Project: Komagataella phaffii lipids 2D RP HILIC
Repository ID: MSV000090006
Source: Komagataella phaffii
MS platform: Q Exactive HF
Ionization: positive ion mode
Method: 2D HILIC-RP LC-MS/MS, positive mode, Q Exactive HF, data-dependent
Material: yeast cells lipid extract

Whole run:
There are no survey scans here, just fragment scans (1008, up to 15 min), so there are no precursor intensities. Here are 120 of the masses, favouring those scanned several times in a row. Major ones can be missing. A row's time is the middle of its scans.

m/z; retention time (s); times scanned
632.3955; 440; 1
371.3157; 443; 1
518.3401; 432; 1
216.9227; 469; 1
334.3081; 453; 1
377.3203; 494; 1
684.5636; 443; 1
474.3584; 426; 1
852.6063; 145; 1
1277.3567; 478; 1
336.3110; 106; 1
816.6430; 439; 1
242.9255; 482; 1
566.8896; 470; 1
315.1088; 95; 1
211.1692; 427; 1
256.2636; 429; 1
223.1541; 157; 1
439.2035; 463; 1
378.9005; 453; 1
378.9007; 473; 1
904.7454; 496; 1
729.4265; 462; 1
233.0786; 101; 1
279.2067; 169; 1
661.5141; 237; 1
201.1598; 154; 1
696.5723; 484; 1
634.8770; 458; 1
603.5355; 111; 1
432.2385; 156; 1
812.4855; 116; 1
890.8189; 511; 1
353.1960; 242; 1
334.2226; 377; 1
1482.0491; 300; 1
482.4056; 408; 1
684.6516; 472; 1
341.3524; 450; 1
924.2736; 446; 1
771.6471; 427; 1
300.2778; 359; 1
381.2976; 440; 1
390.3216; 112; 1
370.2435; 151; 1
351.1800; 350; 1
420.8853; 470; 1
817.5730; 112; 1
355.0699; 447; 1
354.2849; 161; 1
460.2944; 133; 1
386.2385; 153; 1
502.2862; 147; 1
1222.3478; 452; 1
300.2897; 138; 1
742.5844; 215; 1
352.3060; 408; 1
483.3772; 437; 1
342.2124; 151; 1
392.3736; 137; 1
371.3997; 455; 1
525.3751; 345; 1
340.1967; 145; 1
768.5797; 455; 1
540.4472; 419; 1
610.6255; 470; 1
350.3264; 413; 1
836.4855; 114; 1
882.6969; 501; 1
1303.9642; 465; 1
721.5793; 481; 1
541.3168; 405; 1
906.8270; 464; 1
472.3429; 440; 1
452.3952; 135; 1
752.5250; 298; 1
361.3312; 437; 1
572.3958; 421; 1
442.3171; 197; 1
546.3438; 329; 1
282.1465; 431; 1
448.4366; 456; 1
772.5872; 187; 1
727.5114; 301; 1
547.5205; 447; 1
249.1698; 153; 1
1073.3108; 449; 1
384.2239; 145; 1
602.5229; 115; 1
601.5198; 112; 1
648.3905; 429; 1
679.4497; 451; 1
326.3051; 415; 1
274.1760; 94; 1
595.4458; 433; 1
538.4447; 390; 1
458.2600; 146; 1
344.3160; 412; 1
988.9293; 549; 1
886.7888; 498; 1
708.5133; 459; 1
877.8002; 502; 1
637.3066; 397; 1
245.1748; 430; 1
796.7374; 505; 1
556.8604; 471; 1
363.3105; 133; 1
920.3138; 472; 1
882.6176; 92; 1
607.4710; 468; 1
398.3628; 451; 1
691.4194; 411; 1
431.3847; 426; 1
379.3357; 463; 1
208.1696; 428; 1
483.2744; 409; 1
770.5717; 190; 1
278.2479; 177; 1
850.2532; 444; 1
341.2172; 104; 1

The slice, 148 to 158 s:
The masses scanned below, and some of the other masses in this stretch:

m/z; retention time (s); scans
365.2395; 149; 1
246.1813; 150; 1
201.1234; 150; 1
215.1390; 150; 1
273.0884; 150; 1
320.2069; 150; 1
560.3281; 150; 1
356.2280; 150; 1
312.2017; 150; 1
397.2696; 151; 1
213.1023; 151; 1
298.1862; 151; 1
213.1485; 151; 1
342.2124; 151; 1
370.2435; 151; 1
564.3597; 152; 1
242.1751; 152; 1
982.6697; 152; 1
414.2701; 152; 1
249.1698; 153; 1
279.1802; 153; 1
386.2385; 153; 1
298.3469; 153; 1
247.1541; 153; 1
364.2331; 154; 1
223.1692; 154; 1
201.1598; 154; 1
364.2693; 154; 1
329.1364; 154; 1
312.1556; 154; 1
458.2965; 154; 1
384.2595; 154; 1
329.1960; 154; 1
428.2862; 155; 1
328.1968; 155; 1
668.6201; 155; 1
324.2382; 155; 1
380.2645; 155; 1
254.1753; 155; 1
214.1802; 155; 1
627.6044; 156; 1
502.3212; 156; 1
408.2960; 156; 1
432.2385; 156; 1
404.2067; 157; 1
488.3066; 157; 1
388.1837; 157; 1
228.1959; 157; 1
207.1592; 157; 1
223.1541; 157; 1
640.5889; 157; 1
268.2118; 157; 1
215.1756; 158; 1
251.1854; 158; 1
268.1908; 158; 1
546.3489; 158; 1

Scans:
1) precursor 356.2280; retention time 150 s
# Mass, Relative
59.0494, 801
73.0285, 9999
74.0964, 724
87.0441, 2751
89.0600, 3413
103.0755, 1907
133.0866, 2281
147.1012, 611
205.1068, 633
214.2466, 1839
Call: Likely formula C15H30O8 ([M+NH4]+, ion C15H34NO8+). Estimated probability 0.78.
Peak assignments:
  m/z 147.1012 C7H15O3+
  m/z 133.0866 C6H13O3+
  m/z 103.0755 C5H11O2+
  m/z 89.0600 C4H9O2+
  m/z 87.0441 C4H7O2+
  m/z 73.0285 C3H5O2+
  m/z 59.0494 C3H7O+
Candidates for C15H30O8 [M+NH4]+, with the chance of each:
  COCCOCCOCCOCCOCCOCCC(=O)OC: 8%
  COCCOCCOCCOCCOCCOCCOCC=O: 3%
  other: 89%

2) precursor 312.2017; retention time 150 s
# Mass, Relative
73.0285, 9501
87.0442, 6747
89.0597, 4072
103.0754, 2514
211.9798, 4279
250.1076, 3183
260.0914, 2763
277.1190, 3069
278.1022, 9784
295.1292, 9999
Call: Small ions: 103.0754 C5H11O2+, 89.0597 C4H9O2+, 87.0442 C4H7O2+, 73.0285 C3H5O2+. Possible markers: 89.0597 (polyethylene glycol unit). No confident formula. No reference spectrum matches.

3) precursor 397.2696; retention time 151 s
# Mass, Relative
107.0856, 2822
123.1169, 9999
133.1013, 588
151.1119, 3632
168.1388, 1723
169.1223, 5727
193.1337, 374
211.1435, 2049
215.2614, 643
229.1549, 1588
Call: Ranked ion formulas (unconfirmed): C21H37N2O5+, score 0.75. Top candidate: [M+H]+ of C21H36N2O5. If C21H37N2O5+: fragment formulas: 229.1549 C11H21N2O3+, 211.1435 C11H19N2O2+, 169.1223 C10H17O2+, 168.1388 C10H18NO+, 151.1119 C10H15O+, 133.1013 C10H13+, 123.1169 C9H15+, 107.0856 C8H11+. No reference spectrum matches.

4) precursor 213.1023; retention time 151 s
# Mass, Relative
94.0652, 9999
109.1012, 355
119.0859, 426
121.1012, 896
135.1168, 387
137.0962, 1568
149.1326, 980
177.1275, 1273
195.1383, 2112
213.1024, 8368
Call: C13H12N2O, seen as [M+H]+; assigned to 1,3-Diphenylurea, O=C(Nc1ccccc1)Nc1ccccc1. Estimated probability 1.00.
Peak assignments:
  m/z 213.1024 precursor
  m/z 119.0859 C9H11+ (loss of C4H2N2O)
  m/z 94.0652 C6H8N+ (*Nc1ccccc1)
Candidates for C13H12N2O [M+H]+, with the chance of each:
  1,3-Diphenylurea, O=C(Nc1ccccc1)Nc1ccccc1: 100%
  other: 0%

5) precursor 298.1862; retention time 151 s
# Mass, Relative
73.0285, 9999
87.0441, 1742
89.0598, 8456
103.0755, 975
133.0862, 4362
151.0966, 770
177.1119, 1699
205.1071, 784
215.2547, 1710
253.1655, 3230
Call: [M+NH4]+ of C12H24O7; best candidate, uncertain: COCCOCCOCCOCCOCCOC=O. Estimated probability 0.63.
Peak assignments:
  m/z 253.1655 C11H25O6+ (loss of CH3NO)
  m/z 205.1071 C9H17O5+
  m/z 177.1119 C8H17O4+
  m/z 151.0966 C6H15O4+
  m/z 133.0862 C6H13O3+
  m/z 103.0755 C5H11O2+
  m/z 89.0598 C4H9O2+
  m/z 87.0441 C4H7O2+
  m/z 73.0285 C3H5O2+
Candidates for C12H24O7 [M+NH4]+, with the chance of each:
  COCCOCCOCCOCCOCCOC=O: 63%
  O=CCOCCOCCOCCOCCOCCO: 6%
  other: 31%

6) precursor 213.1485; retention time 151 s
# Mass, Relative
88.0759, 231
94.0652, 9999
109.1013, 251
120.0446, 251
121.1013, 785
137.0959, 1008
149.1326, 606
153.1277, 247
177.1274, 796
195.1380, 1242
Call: Likely formula C12H20O3 ([M+H]+, ion C12H21O3+).

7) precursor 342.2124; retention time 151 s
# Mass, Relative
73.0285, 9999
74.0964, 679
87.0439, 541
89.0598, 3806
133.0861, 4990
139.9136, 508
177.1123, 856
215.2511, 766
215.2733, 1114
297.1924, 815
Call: Likely formula C14H28O8 ([M+NH4]+, ion C14H32NO8+). Estimated probability 0.97.
Peak assignments:
  m/z 297.1924 C13H29O7+ (loss of CH3NO)
  m/z 177.1123 C8H17O4+
  m/z 133.0861 C6H13O3+
  m/z 89.0598 C4H9O2+
  m/z 87.0439 C4H7O2+
  m/z 73.0285 C3H5O2+
Candidates for C14H28O8 [M+NH4]+, with the chance of each:
  COCCOCCOCCOCCOCCOCCOC=O: 17%
  other: 83%

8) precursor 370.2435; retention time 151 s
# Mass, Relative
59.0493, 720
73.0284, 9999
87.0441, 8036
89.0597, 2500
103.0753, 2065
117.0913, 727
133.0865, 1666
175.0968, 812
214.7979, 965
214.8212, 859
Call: Ranked ion formulas (unconfirmed): C16H36NO8+, score 0.78. Top candidate: [M+NH4]+ of C16H32O8. If C16H36NO8+: assigned product ions: 175.0968 C8H15O4+, 133.0865 C6H13O3+, 117.0913 C6H13O2+, 103.0753 C5H11O2+, 89.0597 C4H9O2+, 87.0441 C4H7O2+, 73.0284 C3H5O2+, 59.0493 C3H7O+. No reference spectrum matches.

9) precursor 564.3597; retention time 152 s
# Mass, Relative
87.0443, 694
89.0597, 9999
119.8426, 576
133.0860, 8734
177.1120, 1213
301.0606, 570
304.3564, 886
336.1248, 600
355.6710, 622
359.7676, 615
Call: C24H50O13, seen as [M+NH4]+; assigned to dodecaethylene glycol, OCCOCCOCCOCCOCCOCCOCCOCCOCCOCCOCCOCCO. Estimated probability 0.94.
Peak assignments:
  m/z 177.1120 C8H17O4+ (*CCOCCOCCOCCO)
  m/z 133.0860 C6H13O3+ (*CCOCCOCCO)
  m/z 89.0597 C4H9O2+ (*CCOCCO)
  m/z 87.0443 C4H7O2+
Candidates for C24H50O13 [M+NH4]+, with the chance of each:
  dodecaethylene glycol, OCCOCCOCCOCCOCCOCCOCCOCCOCCOCCOCCOCCO: 94%
  other: 6%

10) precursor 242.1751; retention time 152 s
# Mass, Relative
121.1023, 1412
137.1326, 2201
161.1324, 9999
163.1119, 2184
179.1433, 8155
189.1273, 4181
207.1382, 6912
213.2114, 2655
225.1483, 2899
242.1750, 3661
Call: Likely formula C13H20O3 ([M+NH4]+, ion C13H24NO3+). Estimated probability 0.86.
Peak assignments:
  m/z 242.1750 precursor
  m/z 225.1483 C13H21O3+ (loss of NH3)
  m/z 207.1382 C13H19O2+ (loss of H2O + NH3)
  m/z 189.1273 C13H17O+ (loss of 2 H2O + NH3)
  m/z 179.1433 C12H19O+ (loss of CH5NO2)
  m/z 163.1119 C11H15O+
  m/z 161.1324 C12H17+
  m/z 137.1326 C10H17+

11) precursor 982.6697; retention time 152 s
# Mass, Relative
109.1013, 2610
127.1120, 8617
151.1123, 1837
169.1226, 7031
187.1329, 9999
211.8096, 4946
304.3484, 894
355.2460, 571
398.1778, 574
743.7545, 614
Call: Small ions: 169.1226 C10H17O2+, 151.1123 C10H15O+, 127.1120 C8H15O+, 109.1013 C8H13+. No confident formula. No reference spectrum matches.

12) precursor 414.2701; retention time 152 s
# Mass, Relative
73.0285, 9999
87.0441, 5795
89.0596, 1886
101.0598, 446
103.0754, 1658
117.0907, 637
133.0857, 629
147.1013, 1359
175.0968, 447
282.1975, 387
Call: Tentative composition C18H40NO9+. Estimated probability 0.68.
Peak assignments:
  m/z 175.0968 C8H15O4+
  m/z 147.1013 C7H15O3+
  m/z 133.0857 C6H13O3+
  m/z 117.0907 C6H13O2+
  m/z 103.0754 C5H11O2+
  m/z 101.0598 C5H9O2+
  m/z 89.0596 C4H9O2+
  m/z 87.0441 C4H7O2+
  m/z 73.0285 C3H5O2+

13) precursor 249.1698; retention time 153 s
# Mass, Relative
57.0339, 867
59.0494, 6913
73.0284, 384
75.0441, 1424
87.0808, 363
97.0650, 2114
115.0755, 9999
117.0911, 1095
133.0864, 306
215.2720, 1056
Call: Likely formula C12H24O5 ([M+H]+, ion C12H25O5+). Estimated probability 0.97.
Peak assignments:
  m/z 117.0911 C6H13O2+
  m/z 115.0755 C6H11O2+
  m/z 97.0650 C6H9O+
  m/z 75.0441 C3H7O2+
  m/z 59.0494 C3H7O+
  m/z 57.0339 C3H5O+

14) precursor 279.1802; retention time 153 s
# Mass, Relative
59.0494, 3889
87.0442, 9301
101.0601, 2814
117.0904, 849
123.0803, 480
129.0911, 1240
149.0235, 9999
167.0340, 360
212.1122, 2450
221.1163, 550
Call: Likely formula C13H26O6 ([M+H]+, ion C13H27O6+). Estimated probability 0.78.
Peak assignments:
  m/z 129.0911 C7H13O2+
  m/z 123.0803 C8H11O+
  m/z 117.0904 C6H13O2+
  m/z 101.0601 C5H9O2+
  m/z 87.0442 C4H7O2+
  m/z 59.0494 C3H7O+
Candidates for C13H26O6 [M+H]+, with the chance of each:
  CC(O)COC(C)COC(C)COC(C)COC=O (in silico): 11%
  CC(COC(C)COC(C)COC(C)CO)OC=O (in silico): 3%
  other: 86%

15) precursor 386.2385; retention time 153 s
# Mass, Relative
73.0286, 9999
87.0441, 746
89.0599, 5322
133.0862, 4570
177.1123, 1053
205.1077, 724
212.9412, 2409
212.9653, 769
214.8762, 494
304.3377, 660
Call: Tentative composition C16H36NO9+. This spectrum alone may not be enough to confirm it. Estimated probability 0.73.
Peak assignments:
  m/z 205.1077 C9H17O5+
  m/z 177.1123 C8H17O4+
  m/z 133.0862 C6H13O3+
  m/z 89.0599 C4H9O2+
  m/z 87.0441 C4H7O2+
  m/z 73.0286 C3H5O2+
Candidates for C16H32O9 [M+NH4]+, with the chance of each:
  COCCOCCOCCOCCOCCOCCOCCOC=O: 27%
  other: 73%

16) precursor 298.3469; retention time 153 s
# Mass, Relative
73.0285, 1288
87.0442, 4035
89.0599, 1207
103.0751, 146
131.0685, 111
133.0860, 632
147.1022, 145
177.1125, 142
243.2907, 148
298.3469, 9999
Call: Small ions: 89.0599 C4H9O2+, 87.0442 C4H7O2+, 73.0285 C3H5O2+. Possible markers: 89.0599 (polyethylene glycol unit). No confident formula. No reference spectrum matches.

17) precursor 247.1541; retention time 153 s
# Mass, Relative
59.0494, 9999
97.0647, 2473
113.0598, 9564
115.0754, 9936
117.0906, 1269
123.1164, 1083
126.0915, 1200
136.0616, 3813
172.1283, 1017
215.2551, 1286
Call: Likely formula C12H22O5 ([M+H]+, ion C12H23O5+). Estimated probability 0.82.
Peak assignments:
  m/z 123.1164 C9H15+
  m/z 117.0906 C6H13O2+
  m/z 115.0754 C6H11O2+
  m/z 113.0598 C6H9O2+
  m/z 97.0647 C6H9O+
  m/z 59.0494 C3H7O+

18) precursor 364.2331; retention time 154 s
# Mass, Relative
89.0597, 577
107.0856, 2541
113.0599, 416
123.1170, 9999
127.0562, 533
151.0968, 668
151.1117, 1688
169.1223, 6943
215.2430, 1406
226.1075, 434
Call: Tentative composition C17H34NO7+. Estimated probability 0.54.
Peak assignments:
  m/z 169.1223 C10H17O2+
  m/z 151.1117 C10H15O+
  m/z 151.0968 C6H15O4+
  m/z 123.1170 C9H15+
  m/z 113.0599 C6H9O2+
  m/z 107.0856 C8H11+
  m/z 89.0597 C4H9O2+

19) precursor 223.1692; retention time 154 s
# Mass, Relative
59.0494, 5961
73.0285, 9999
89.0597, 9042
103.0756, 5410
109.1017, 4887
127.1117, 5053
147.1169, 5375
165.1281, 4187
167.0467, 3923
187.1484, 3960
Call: Likely formula C14H22O2 ([M+H]+, ion C14H23O2+). Estimated probability 0.98.
Peak assignments:
  m/z 187.1484 C14H19+ (loss of 2 H2O)
  m/z 165.1281 C11H17O+ (loss of C3H6O)
  m/z 147.1169 C11H15+ (loss of C3H8O2)
  m/z 127.1117 C8H15O+ (loss of C6H8O)
  m/z 109.1017 C8H13+
  m/z 103.0756 C5H11O2+
  m/z 73.0285 C3H5O2+
  m/z 59.0494 C3H7O+

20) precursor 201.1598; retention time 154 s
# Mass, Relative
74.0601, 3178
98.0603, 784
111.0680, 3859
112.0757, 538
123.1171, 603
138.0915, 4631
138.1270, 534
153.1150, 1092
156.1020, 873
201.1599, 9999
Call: Tentative composition C10H21N2O2+. Estimated probability 0.63.
Peak assignments:
  m/z 201.1599 precursor
  m/z 156.1020 C8H14NO2+ (loss of C2H7N)
  m/z 138.1270 C9H16N+ (loss of CH5NO2)
  m/z 138.0915 C8H12NO+
  m/z 123.1171 C9H15+ (loss of CH6N2O2)
  m/z 112.0757 C6H10NO+ (loss of C4H11NO)
  m/z 98.0603 C5H8NO+
  m/z 74.0601 C3H8NO+

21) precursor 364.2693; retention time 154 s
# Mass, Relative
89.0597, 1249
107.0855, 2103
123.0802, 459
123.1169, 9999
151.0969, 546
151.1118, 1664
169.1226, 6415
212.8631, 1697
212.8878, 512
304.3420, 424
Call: Ranked ion formulas (unconfirmed): C18H38NO6+, score 0.71. Top candidate: [M+NH4]+ of C18H34O6. If C18H38NO6+: peaks explained: 169.1226 C10H17O2+, 151.1118 C10H15O+, 151.0969 C6H15O4+, 123.1169 C9H15+, 123.0802 C8H11O+, 107.0855 C8H11+, 89.0597 C4H9O2+. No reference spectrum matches.

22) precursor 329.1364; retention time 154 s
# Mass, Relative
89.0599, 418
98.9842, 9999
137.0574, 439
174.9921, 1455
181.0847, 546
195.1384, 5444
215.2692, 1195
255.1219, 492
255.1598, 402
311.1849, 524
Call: Ranked ion formulas (unconfirmed): C17H22NaO5+, score 0.11. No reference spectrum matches.

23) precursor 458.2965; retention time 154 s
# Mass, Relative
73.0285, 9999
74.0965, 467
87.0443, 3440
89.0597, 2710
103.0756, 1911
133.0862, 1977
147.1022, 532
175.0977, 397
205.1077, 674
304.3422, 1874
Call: Ranked ion formulas (unconfirmed): C20H44NO10+, score 0.86. Top candidate: [M+NH4]+ of C20H40O10. If C20H44NO10+: assigned ions: 205.1077 C9H17O5+, 147.1022 C7H15O3+, 133.0862 C6H13O3+, 103.0756 C5H11O2+, 89.0597 C4H9O2+, 87.0443 C4H7O2+, 73.0285 C3H5O2+. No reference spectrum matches.

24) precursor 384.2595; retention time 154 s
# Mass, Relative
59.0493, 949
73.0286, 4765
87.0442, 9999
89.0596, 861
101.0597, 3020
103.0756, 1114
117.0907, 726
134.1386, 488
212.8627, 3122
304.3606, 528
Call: Likely formula C17H34O8 ([M+NH4]+, ion C17H38NO8+). Estimated probability 0.88.
Peak assignments:
  m/z 117.0907 C6H13O2+
  m/z 103.0756 C5H11O2+
  m/z 101.0597 C5H9O2+
  m/z 89.0596 C4H9O2+
  m/z 87.0442 C4H7O2+
  m/z 73.0286 C3H5O2+
  m/z 59.0493 C3H7O+
Candidates for C17H34O8 [M+NH4]+, with the chance of each:
  CCOCCOCCOCCOCCOCCOCCC(=O)OCC: 6%
  CC(=O)OCCOCCOCCOCCOCCOCCOC(C)C: 5%
  other: 89%

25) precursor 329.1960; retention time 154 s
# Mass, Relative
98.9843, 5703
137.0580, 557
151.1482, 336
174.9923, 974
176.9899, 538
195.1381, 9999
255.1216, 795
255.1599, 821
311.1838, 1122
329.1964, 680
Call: Tentative composition C17H29O6+. Estimated probability 0.51.
Peak assignments:
  m/z 329.1964 precursor
  m/z 255.1599 C14H23O4+ (loss of C3H6O2)
  m/z 255.1216 C13H19O5+ (loss of C4H10O)
  m/z 195.1381 C12H19O2+

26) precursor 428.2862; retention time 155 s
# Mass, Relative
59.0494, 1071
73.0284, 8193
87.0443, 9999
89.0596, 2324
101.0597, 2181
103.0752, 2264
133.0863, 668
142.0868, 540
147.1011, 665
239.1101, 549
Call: Ranked ion formulas (unconfirmed): C19H42NO9+, score 0.76. If C19H42NO9+: fragments: 147.1011 C7H15O3+, 133.0863 C6H13O3+, 103.0752 C5H11O2+, 101.0597 C5H9O2+, 89.0596 C4H9O2+, 87.0443 C4H7O2+, 73.0284 C3H5O2+, 59.0494 C3H7O+. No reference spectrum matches.

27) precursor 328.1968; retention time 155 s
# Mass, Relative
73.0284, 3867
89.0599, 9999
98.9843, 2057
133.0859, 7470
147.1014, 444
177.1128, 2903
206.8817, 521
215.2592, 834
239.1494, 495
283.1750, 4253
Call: [M+NH4]+ of C13H26O8, probably O=COCCOCCOCCOCCOCCOCCO. Estimated probability 0.74.
Peak assignments:
  m/z 283.1750 C12H27O7+ (loss of CH3NO)
  m/z 239.1494 C10H23O6+ (loss of C3H7NO2)
  m/z 177.1128 C8H17O4+ (*CCOCCOCCOCCO)
  m/z 147.1014 C7H15O3+
  m/z 133.0859 C6H13O3+ (*CCOCCOCCO)
  m/z 89.0599 C4H9O2+ (*CCOCCO)
  m/z 73.0284 C3H5O2+
Candidates for C13H26O8 [M+NH4]+, with the chance of each:
  O=COCCOCCOCCOCCOCCOCCO: 74%
  other: 26%

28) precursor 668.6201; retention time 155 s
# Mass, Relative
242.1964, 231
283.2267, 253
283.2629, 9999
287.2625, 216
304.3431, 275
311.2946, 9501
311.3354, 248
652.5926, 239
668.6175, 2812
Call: Tentative composition C41H82NO5+. Estimated probability 0.51.
Peak assignments:
  m/z 668.6175 precursor
  m/z 311.2946 C20H39O2+
  m/z 283.2629 C18H35O2+

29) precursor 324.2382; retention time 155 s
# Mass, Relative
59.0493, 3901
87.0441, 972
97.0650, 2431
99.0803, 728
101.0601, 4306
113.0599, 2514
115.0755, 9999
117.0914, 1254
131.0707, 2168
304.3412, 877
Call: Tentative composition C15H34NO6+. Estimated probability 0.75.
Peak assignments:
  m/z 131.0707 C6H11O3+
  m/z 117.0914 C6H13O2+
  m/z 115.0755 C6H11O2+
  m/z 113.0599 C6H9O2+
  m/z 101.0601 C5H9O2+
  m/z 99.0803 C6H11O+
  m/z 97.0650 C6H9O+
  m/z 87.0441 C4H7O2+
  m/z 59.0493 C3H7O+

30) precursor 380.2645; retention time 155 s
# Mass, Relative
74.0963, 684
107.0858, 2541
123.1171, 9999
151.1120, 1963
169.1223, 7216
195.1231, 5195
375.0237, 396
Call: Level 4: C18H38NO7+.
Peak assignments:
  m/z 195.1231 C8H19O5+
  m/z 169.1223 C10H17O2+
  m/z 151.1120 C10H15O+
  m/z 123.1171 C9H15+
  m/z 107.0858 C8H11+

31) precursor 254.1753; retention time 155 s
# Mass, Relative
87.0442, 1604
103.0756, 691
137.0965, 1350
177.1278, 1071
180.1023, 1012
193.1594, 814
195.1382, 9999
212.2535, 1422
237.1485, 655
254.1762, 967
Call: The ion is C14H24NO3+. Estimated probability 0.99.
Peak assignments:
  m/z 254.1762 precursor
  m/z 237.1485 C14H21O3+ (loss of NH3)
  m/z 195.1382 C12H19O2+ (loss of C2H5NO)
  m/z 193.1594 C13H21O+ (loss of CH3NO2)
  m/z 180.1023 C10H14NO2+ (loss of C4H10O)
  m/z 177.1278 C12H17O+ (loss of C2H7NO2)
  m/z 137.0965 C9H13O+
  m/z 103.0756 C5H11O2+
  m/z 87.0442 C4H7O2+

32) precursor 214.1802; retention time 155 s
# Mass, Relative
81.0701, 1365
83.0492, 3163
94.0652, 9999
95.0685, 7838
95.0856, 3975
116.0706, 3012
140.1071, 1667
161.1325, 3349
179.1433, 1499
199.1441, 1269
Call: Likely formula C12H23NO2 ([M+H]+, ion C12H24NO2+). Estimated probability 0.80.
Peak assignments:
  m/z 179.1433 C12H19O+ (loss of H2O + NH3)
  m/z 161.1325 C12H17+ (loss of 2 H2O + NH3)
  m/z 140.1071 C8H14NO+ (loss of C4H10O)
  m/z 116.0706 C5H10NO2+ (loss of C7H14)
  m/z 95.0856 C7H11+
  m/z 94.0652 C6H8N+
  m/z 83.0492 C5H7O+
  m/z 81.0701 C6H9+

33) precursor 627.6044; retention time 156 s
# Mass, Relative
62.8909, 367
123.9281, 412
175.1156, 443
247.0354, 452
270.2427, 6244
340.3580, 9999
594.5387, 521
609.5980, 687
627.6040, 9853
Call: Tentative composition C38H79N2O4+. A better scan would help confirm this. Estimated probability 0.79.
Peak assignments:
  m/z 627.6040 precursor
  m/z 340.3580 C22H46NO+
  m/z 270.2427 C16H32NO2+

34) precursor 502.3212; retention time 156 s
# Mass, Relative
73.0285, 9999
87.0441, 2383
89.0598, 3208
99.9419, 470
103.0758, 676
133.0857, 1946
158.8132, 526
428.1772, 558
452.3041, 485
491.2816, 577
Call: Ranked ion formulas (unconfirmed): C26H48NO6S+, score 0.58. If C26H48NO6S+: assigned product ions: 452.3041 C22H46NO6S+, 103.0758 C5H11O2+, 87.0441 C4H7O2+, 73.0285 C3H5O2+. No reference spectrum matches.

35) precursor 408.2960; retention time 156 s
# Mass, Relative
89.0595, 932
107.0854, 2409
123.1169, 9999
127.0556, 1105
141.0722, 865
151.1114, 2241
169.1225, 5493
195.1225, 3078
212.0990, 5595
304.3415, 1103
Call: Small ions: 169.1225 C10H17O2+, 123.1169 C9H15+, 107.0854 C8H11+, 89.0595 C4H9O2+. No confident formula. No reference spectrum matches.

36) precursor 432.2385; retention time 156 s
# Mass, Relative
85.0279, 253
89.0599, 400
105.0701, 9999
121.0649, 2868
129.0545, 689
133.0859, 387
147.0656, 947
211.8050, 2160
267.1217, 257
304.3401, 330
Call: Tentative composition C24H34NO6+. Estimated probability 0.85.
Peak assignments:
  m/z 147.0656 C6H11O4+
  m/z 129.0545 C6H9O3+
  m/z 121.0649 C8H9O+
  m/z 105.0701 C8H9+

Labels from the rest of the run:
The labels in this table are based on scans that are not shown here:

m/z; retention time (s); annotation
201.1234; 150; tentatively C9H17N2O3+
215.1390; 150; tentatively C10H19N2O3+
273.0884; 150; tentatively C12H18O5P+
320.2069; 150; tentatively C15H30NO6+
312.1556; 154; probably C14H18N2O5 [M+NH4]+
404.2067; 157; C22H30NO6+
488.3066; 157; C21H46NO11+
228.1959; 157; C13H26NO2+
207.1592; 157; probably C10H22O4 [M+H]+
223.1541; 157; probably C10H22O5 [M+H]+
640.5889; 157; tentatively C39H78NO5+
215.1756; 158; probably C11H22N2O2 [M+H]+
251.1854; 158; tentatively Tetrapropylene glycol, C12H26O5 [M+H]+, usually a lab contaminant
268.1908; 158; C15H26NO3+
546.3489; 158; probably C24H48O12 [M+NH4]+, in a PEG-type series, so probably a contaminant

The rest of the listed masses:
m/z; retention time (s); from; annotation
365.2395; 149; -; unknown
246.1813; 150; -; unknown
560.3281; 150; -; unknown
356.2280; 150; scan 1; probably C15H30O8 [M+NH4]+
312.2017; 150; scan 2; unknown
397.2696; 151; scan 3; unknown
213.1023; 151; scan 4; 1,3-Diphenylurea, C13H12N2O [M+H]+, usually a lab contaminant
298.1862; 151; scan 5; tentatively COCCOCCOCCOCCOCCOC=O, C12H24O7 [M+NH4]+, usually a lab contaminant
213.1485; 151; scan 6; probably C12H20O3 [M+H]+
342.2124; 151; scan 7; probably C14H28O8 [M+NH4]+
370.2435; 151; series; likely an ethoxylated polymer, in a series 44.026 Da apart in neutral mass
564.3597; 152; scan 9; dodecaethylene glycol, C24H50O13 [M+NH4]+, usually a lab contaminant
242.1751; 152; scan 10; probably C13H20O3 [M+NH4]+
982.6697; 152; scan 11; unknown
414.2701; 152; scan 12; tentatively C18H40NO9+, in a PEG-type series, so probably a contaminant
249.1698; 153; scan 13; probably C12H24O5 [M+H]+
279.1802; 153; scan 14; probably C13H26O6 [M+H]+
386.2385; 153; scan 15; tentatively C16H36NO9+
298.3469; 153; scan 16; unknown
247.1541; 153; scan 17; probably C12H22O5 [M+H]+
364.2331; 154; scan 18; tentatively C17H34NO7+
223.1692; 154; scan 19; probably C14H22O2 [M+H]+
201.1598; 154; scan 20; tentatively C10H21N2O2+
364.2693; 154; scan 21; unknown
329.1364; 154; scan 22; unknown
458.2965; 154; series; likely an ethoxylated polymer, in a series 44.026 Da apart in neutral mass
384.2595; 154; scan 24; probably C17H34O8 [M+NH4]+
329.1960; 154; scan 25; tentatively C17H29O6+
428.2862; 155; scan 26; unknown
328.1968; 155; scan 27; likely O=COCCOCCOCCOCCOCCOCCO, C13H26O8 [M+NH4]+, usually a lab contaminant
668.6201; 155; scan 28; tentatively C41H82NO5+
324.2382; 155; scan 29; tentatively C15H34NO6+
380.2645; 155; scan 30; C18H38NO7+
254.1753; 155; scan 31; C14H24NO3+
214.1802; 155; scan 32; probably C12H23NO2 [M+H]+
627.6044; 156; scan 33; tentatively C38H79N2O4+
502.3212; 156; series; likely an ethoxylated polymer, in a series 44.026 Da apart in neutral mass
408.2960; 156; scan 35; unknown
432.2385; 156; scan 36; tentatively C24H34NO6+
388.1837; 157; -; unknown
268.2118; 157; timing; probably [M+NH4]+ of the molecule that gives 251.1854 (tentatively Tetrapropylene glycol), usually a lab contaminant

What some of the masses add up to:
- At 158 s, 2 masses probably come from one molecule, tentatively Tetrapropylene glycol (C12H26O5), usually a lab contaminant: 251.1854 [M+H]+ and 268.2118 [M+NH4]+.